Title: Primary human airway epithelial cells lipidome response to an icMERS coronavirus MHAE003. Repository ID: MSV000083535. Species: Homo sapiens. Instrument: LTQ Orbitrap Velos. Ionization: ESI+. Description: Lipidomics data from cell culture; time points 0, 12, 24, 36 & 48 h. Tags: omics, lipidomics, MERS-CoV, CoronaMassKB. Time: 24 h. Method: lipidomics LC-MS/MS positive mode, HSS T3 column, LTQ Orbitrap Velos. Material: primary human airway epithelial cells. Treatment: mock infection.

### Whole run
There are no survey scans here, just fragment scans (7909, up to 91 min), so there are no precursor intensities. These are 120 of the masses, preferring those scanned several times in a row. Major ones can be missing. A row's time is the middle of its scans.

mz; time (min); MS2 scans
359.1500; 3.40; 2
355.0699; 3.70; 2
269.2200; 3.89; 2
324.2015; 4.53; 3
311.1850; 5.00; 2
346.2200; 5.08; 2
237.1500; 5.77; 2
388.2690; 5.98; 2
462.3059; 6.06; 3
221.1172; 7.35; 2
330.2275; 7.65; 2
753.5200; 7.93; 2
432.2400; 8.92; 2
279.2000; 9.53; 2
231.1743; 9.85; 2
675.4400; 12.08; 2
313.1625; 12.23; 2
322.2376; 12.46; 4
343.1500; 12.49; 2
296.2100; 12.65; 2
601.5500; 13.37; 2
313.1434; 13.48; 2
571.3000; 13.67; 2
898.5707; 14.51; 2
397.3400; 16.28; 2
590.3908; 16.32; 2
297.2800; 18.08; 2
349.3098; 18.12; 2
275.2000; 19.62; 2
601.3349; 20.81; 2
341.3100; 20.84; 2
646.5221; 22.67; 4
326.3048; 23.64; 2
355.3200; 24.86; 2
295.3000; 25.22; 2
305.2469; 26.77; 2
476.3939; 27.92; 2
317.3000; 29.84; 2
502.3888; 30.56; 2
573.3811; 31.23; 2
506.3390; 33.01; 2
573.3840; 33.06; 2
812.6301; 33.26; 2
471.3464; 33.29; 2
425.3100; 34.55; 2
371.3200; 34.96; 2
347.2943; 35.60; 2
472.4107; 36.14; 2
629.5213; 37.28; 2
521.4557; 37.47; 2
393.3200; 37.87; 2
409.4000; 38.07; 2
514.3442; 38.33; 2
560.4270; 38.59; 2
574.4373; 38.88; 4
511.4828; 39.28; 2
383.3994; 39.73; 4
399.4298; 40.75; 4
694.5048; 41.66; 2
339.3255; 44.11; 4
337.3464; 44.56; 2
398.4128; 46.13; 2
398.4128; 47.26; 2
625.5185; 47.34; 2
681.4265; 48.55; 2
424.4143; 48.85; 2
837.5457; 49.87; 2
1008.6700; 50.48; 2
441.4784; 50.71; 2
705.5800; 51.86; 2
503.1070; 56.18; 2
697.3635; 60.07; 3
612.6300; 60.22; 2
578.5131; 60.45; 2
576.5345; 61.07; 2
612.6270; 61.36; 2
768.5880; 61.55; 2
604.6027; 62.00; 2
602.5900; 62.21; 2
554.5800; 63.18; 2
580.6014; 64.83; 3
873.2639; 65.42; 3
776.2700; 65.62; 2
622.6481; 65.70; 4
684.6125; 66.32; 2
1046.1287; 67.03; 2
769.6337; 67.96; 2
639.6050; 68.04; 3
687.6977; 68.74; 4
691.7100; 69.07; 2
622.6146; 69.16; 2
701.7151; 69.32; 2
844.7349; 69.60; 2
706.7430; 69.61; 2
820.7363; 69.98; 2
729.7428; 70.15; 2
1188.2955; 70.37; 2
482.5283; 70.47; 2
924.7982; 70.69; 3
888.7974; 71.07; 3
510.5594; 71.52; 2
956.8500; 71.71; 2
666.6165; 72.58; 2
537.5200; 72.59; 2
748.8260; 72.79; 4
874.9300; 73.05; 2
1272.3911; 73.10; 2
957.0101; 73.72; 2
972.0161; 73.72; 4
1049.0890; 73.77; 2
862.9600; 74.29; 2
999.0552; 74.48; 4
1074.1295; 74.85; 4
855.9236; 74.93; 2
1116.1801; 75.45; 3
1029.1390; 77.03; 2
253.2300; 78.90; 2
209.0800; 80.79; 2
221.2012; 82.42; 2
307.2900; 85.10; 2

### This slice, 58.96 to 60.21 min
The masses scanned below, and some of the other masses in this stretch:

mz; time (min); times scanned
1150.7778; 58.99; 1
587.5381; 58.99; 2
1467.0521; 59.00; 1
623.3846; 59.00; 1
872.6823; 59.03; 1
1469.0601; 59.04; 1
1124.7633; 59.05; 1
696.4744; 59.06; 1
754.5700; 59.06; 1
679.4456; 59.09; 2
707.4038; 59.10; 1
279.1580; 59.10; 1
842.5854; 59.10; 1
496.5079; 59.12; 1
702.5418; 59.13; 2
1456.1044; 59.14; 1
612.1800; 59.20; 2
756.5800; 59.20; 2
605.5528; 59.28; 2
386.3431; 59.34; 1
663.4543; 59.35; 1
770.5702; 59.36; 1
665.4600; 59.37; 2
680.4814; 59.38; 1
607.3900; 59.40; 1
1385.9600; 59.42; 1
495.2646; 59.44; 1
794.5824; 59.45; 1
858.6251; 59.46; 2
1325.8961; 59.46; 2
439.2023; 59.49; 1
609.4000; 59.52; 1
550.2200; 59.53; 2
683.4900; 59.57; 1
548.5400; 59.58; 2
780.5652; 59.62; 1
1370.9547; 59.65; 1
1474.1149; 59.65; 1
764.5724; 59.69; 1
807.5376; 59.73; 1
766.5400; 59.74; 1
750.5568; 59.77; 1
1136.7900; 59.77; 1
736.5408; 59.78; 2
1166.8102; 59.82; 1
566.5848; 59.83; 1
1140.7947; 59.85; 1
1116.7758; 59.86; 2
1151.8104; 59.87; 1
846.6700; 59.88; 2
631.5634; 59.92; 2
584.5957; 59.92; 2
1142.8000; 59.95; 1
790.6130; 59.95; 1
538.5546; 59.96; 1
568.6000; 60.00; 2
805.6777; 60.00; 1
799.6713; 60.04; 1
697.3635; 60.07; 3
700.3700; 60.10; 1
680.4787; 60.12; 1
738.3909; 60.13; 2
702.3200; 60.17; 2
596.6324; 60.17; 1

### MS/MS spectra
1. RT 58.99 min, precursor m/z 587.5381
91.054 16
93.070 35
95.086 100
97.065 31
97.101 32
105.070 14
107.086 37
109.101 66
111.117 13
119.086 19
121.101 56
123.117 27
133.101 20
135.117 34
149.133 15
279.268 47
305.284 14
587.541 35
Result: Ion formula probably C39H71O3+.
Peak formulas, by exact mass:
91.054 = C7H7+
93.070 = C7H9+
95.086 = C7H11+
97.065 = C6H9O+
97.101 = C7H13+
105.070 = C8H9+
107.086 = C8H11+
109.101 = C8H13+
111.117 = C8H15+
119.086 = C9H11+
121.101 = C9H13+
123.117 = C9H15+
133.101 = C10H13+
135.117 = C10H15+
149.133 = C11H17+
279.268 = C19H35O+
305.284 = C21H37O+
587.541 = C39H71O3+ precursor

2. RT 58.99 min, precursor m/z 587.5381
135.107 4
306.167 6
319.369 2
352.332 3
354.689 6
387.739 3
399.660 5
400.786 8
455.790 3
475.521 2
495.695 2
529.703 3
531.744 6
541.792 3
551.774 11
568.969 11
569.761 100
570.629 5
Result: Ion formula probably C39H71O3+. This scan alone may not settle the call. Some main peaks are unassigned, so the spectrum may be mixed.

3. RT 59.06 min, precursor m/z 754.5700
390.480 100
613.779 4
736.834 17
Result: Composition C43H81NO7P+; not identified further. This scan alone may not settle the call. Some main peaks are unassigned, so the spectrum may be mixed.

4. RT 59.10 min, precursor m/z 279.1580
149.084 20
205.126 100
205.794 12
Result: Ion formula probably C16H23O4+. Some main peaks are unassigned, so the spectrum may be mixed.

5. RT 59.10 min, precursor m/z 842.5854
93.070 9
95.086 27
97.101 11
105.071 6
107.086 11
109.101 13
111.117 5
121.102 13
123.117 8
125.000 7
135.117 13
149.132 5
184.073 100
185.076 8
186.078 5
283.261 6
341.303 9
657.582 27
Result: C46H85NO10P+; most likely C46H84NO10P as [M+H]+. No structure assigned. Class: Glycerophospholipids.
Peak formulas, by exact mass:
93.070 = C7H9+
95.086 = C7H11+
97.101 = C7H13+
105.071 = C8H9+
107.086 = C8H11+
109.101 = C8H13+
111.117 = C8H15+
121.102 = C9H13+
123.117 = C9H15+
125.000 = C2H6O4P+
135.117 = C10H15+
149.132 = C11H17+
184.073 = C5H15NO4P+
341.303 = C21H41O3+
657.582 = C43H77O4+

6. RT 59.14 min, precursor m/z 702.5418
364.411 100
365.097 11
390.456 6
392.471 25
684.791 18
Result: Ion formula probably C39H77NO7P+. Some main peaks are unassigned, so the spectrum may be mixed.

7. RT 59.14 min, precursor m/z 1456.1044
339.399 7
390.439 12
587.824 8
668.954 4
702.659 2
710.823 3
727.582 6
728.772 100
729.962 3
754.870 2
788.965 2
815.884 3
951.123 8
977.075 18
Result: Ion formula probably C82H157N2O14P2+. Another ion of the same compound would help confirm this. Some main peaks are unassigned, so the spectrum may be mixed.

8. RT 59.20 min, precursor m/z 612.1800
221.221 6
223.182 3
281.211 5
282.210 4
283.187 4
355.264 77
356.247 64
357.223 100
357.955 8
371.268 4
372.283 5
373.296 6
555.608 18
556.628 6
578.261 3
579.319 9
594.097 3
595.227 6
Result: Reads as siloxane background ion. This scan alone may not settle the call.

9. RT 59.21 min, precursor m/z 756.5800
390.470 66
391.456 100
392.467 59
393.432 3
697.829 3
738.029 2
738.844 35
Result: Ion formula probably C43H81NO7P+. What was isolated is the M+2 isotope of that ion.

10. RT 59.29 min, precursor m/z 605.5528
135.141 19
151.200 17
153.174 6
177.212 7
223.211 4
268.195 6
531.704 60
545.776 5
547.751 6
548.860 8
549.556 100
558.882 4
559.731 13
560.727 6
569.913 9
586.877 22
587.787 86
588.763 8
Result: Composition C39H73O4+; not identified further. This scan alone may not settle the call.

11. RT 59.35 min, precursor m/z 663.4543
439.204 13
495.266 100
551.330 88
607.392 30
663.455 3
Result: [M+H]+ of C42H63O4P, probably Tris(2,4-di-tert-butylphenyl)phosphate, CC(C)(C)c1ccc(OP(=O)(Oc2ccc(C(C)(C)C)cc2C(C)(C)C)Oc2ccc(C(C)(C)C)cc2C(C)(C)C)c(C(C)(C)C)c1. Class: Organic phosphoric acids and derivatives.
Ranked candidates for C42H63O4P [M+H]+:
Tris(2,4-di-tert-butylphenyl)phosphate, CC(C)(C)c1ccc(OP(=O)(Oc2ccc(C(C)(C)C)cc2C(C)(C)C)Oc2ccc(C(C)(C)C)cc2C(C)(C)C)c(C(C)(C)C)c1 0.80
tris(3,5-ditert-butylphenyl) phosphate, CC(C)(C)c1cc(OP(=O)(Oc2cc(C(C)(C)C)cc(C(C)(C)C)c2)Oc2cc(C(C)(C)C)cc(C(C)(C)C)c2)cc(C(C)(C)C)c1 0.04
something else 0.16
Peak formulas, by exact mass:
439.204 = C26H32O4P+
495.266 = C30H40O4P+
551.330 = C34H48O4P+
607.392 = C38H56O4P+ (C4H8 lost)
663.455 = C42H64O4P+ precursor

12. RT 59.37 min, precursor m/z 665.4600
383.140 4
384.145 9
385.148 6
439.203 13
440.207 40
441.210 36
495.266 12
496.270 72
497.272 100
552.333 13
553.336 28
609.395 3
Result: Ion formula probably C42H64O4P+. What was isolated is the M+2 isotope of that ion.

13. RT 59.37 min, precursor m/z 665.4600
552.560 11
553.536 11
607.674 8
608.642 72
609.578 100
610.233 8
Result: Ion formula probably C42H64O4P+. What was isolated is the M+2 isotope of that ion.

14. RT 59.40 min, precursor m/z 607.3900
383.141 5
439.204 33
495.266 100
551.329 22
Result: C38H56O4P+; most likely C38H55O4P as [M+H]+. No structure assigned. Class: Organic phosphoric acids and derivatives.
Ranked candidates for C38H55O4P [M+H]+:
CC(C)(C)c1ccc(OP(=O)(Oc2ccc(C(C)(C)C)cc2C(C)(C)C)Oc2ccc(C(C)(C)C)cc2C(C)(C)C)cc1 (in silico) 0.16
(2-tert-butylphenyl) bis(2,4-ditert-butylphenyl) phosphate, CC(C)(C)c1ccc(OP(=O)(Oc2ccccc2C(C)(C)C)Oc2ccc(C(C)(C)C)cc2C(C)(C)C)c(C(C)(C)C)c1 0.04
something else 0.80
Peak formulas, by exact mass:
383.141 = C22H24O4P+
439.204 = C26H32O4P+
495.266 = C30H40O4P+
551.329 = C34H48O4P+ (C4H8 lost)

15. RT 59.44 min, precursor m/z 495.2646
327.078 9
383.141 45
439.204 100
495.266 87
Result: Tentatively tris(4-tert-butylphenyl) phosphate, CC(C)(C)c1ccc(OP(=O)(Oc2ccc(C(C)(C)C)cc2)Oc2ccc(C(C)(C)C)cc2)cc1 (C30H39O4P, [M+H]+). Class: Organic phosphoric acids and derivatives.
Ranked candidates for C30H39O4P [M+H]+:
tris(4-tert-butylphenyl) phosphate, CC(C)(C)c1ccc(OP(=O)(Oc2ccc(C(C)(C)C)cc2)Oc2ccc(C(C)(C)C)cc2)cc1 0.53
Tris(tert-butylphenyl) phosphate, CC(C)(C)c1ccccc1OP(=O)(Oc1ccccc1C(C)(C)C)Oc1ccccc1C(C)(C)C 0.09
tris[4-(2-methylpropyl)phenyl] phosphate, CC(C)Cc1ccc(OP(=O)(Oc2ccc(CC(C)C)cc2)Oc2ccc(CC(C)C)cc2)cc1 0.06
something else 0.32
Peak formulas, by exact mass:
327.078 = C18H16O4P+
383.141 = C22H24O4P+
439.204 = C26H32O4P+ (C4H8 lost)
495.266 = C30H40O4P+ precursor

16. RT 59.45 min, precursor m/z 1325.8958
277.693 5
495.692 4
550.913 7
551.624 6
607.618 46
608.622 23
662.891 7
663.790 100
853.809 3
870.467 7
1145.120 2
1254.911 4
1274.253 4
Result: Ion formula probably C84H127O8P2+. Another ion of the same compound would help confirm this. Some main peaks are unassigned, so the spectrum may be mixed.

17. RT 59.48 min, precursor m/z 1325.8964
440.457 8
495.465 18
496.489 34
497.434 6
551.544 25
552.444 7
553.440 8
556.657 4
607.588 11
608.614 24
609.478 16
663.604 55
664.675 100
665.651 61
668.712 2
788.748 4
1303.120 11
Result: Ion formula probably C84H127O8P2+. Another ion of the same compound would help confirm this. Some main peaks are unassigned, so the spectrum may be mixed.

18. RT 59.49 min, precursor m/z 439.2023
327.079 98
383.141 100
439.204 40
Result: C26H32O4P+; most likely C26H31O4P as [M+H]+. No structure assigned.
Peak formulas, by exact mass:
327.079 = C18H16O4P+
383.141 = C22H24O4P+ (C4H8 lost)
439.204 = C26H32O4P+ precursor

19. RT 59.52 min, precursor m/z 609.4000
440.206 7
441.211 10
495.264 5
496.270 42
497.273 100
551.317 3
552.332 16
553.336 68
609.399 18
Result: Ranked ion formulas (unconfirmed): C34H57O9+ 0.19. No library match.

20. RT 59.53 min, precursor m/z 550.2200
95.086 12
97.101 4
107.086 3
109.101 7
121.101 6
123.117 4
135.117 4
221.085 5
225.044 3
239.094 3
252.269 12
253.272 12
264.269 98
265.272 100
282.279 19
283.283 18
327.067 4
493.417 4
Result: By mass alone: 121.101 C9H13+, 109.101 C8H13+, 95.086 C7H11+. Formula: undetermined. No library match.

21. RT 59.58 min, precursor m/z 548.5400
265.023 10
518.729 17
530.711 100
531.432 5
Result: Composition C36H70NO2+; not identified further. This scan alone may not settle the call. Some main peaks are unassigned, so the spectrum may be mixed.

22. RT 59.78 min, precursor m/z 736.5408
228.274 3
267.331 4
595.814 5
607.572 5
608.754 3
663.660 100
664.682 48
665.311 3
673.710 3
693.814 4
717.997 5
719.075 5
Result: Ion formula probably C51H71NNaO+. This scan alone may not settle the call. Some main peaks are unassigned, so the spectrum may be mixed.

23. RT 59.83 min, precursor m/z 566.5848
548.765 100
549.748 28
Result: Composition C37H76NO2+; not identified further. This scan alone may not settle the call.

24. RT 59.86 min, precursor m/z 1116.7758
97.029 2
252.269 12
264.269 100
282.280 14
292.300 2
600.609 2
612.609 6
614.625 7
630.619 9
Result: Tentatively iGb3Cer d18:1/24:1, CCCCCCCCC=CCCCCCCCCCCCCCC(=O)NC(COC1OC(CO)C(OC2OC(CO)C(O)C(OC3OC(CO)C(O)C(O)C3O)C2O)C(O)C1O)C(O)C=CCCCCCCCCCCCCC or a related isomer (C60H111NO18, [M+H-H2O]+). Class: Sphingolipids.
Peak formulas, by exact mass:
252.269 = C17H34N+
264.269 = C18H34N+
282.280 = C18H36NO+
614.625 = C42H80NO+
630.619 = C42H80NO2+

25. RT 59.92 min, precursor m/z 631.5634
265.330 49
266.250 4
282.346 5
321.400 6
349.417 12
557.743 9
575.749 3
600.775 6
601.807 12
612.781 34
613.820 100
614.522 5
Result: Ion formula probably C41H75O4+. This scan alone may not settle the call. Some main peaks are unassigned, so the spectrum may be mixed.

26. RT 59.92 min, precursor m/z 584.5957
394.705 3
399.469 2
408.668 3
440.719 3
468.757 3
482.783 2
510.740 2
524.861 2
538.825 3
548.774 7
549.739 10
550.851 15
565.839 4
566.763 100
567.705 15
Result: Ion formula probably C37H78NO3+. This scan alone may not settle the call. Some main peaks are unassigned, so the spectrum may be mixed.

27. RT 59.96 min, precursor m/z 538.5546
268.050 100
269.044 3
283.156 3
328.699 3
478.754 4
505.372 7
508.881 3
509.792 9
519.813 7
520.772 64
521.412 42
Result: Ion formula probably C35H72NO2+.

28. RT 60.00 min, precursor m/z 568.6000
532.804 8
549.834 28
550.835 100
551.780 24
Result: Reads as inorganic or metal-containing ion.

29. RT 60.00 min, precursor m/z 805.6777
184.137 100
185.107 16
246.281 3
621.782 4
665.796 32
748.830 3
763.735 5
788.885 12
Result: Ion formula probably C45H94N2O7P+. This scan alone may not settle the call.
Peak formulas, by exact mass:
185.107 = C12H13N2+

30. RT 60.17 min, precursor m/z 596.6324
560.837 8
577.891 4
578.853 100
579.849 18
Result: Ion formula probably C39H82NO2+. This scan alone may not settle the call.

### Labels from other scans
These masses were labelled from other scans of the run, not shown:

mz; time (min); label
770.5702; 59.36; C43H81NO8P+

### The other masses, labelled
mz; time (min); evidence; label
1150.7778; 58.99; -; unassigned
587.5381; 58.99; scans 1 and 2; tentatively C39H71O3+
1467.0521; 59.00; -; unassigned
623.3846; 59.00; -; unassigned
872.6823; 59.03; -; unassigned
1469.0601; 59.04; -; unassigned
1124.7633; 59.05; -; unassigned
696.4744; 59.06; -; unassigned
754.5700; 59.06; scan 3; probably C43H81NO7P+ (the spectrum may be mixed)
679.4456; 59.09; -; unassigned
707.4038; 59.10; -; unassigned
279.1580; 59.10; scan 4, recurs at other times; tentatively C16H23O4+ (the spectrum may be mixed) (perhaps background, or a peak's tail)
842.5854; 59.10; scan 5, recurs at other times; probably C46H84NO10P [M+H]+ (perhaps background, or a peak's tail)
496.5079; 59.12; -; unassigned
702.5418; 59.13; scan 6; tentatively C39H77NO7P+ (the spectrum may be mixed)
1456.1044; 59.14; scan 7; tentatively C82H157N2O14P2+ (the spectrum may be mixed)
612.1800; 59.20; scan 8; probably a siloxane background ion
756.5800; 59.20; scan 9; perhaps an isotope peak of C43H81NO7P+
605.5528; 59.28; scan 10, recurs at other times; probably C39H73O4+ (perhaps background, or a peak's tail)
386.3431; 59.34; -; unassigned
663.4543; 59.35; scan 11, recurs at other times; likely Tris(2,4-di-tert-butylphenyl)phosphate, C42H63O4P [M+H]+, usually a lab contaminant (perhaps background, or a peak's tail)
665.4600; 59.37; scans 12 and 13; perhaps an isotope peak of C42H64O4P+
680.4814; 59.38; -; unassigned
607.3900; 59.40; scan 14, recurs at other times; probably C38H55O4P [M+H]+ (perhaps background, or a peak's tail)
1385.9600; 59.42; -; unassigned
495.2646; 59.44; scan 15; tentatively tris(4-tert-butylphenyl) phosphate, C30H39O4P [M+H]+, usually a lab contaminant
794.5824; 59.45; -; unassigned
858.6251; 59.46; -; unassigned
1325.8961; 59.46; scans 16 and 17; tentatively C84H127O8P2+ (the spectrum may be mixed)
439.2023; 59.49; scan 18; probably C26H31O4P [M+H]+
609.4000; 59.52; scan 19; unassigned
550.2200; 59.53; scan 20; unassigned
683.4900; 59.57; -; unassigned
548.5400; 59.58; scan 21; probably C36H70NO2+ (the spectrum may be mixed)
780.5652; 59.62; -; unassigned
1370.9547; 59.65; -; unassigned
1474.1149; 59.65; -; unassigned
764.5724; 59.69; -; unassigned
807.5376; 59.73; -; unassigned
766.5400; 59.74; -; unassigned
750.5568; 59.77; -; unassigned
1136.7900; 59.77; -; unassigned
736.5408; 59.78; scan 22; tentatively C51H71NNaO+ (the spectrum may be mixed)
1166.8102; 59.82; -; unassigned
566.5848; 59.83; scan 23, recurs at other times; probably C37H76NO2+ (perhaps background, or a peak's tail)
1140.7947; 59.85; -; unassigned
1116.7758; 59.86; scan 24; tentatively iGb3Cer d18:1/24:1 or an isomer, C60H111NO18 [M+H-H2O]+
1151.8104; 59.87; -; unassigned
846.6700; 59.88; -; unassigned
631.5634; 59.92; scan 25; tentatively C41H75O4+ (the spectrum may be mixed)
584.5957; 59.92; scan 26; tentatively C37H78NO3+ (the spectrum may be mixed)
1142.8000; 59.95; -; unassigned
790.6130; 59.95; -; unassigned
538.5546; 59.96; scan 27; tentatively C35H72NO2+
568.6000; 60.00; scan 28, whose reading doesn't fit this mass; unassigned
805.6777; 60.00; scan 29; tentatively C45H94N2O7P+
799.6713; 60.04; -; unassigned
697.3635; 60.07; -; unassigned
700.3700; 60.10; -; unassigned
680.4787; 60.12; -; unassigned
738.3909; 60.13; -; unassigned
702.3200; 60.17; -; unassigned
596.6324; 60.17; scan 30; tentatively C39H82NO2+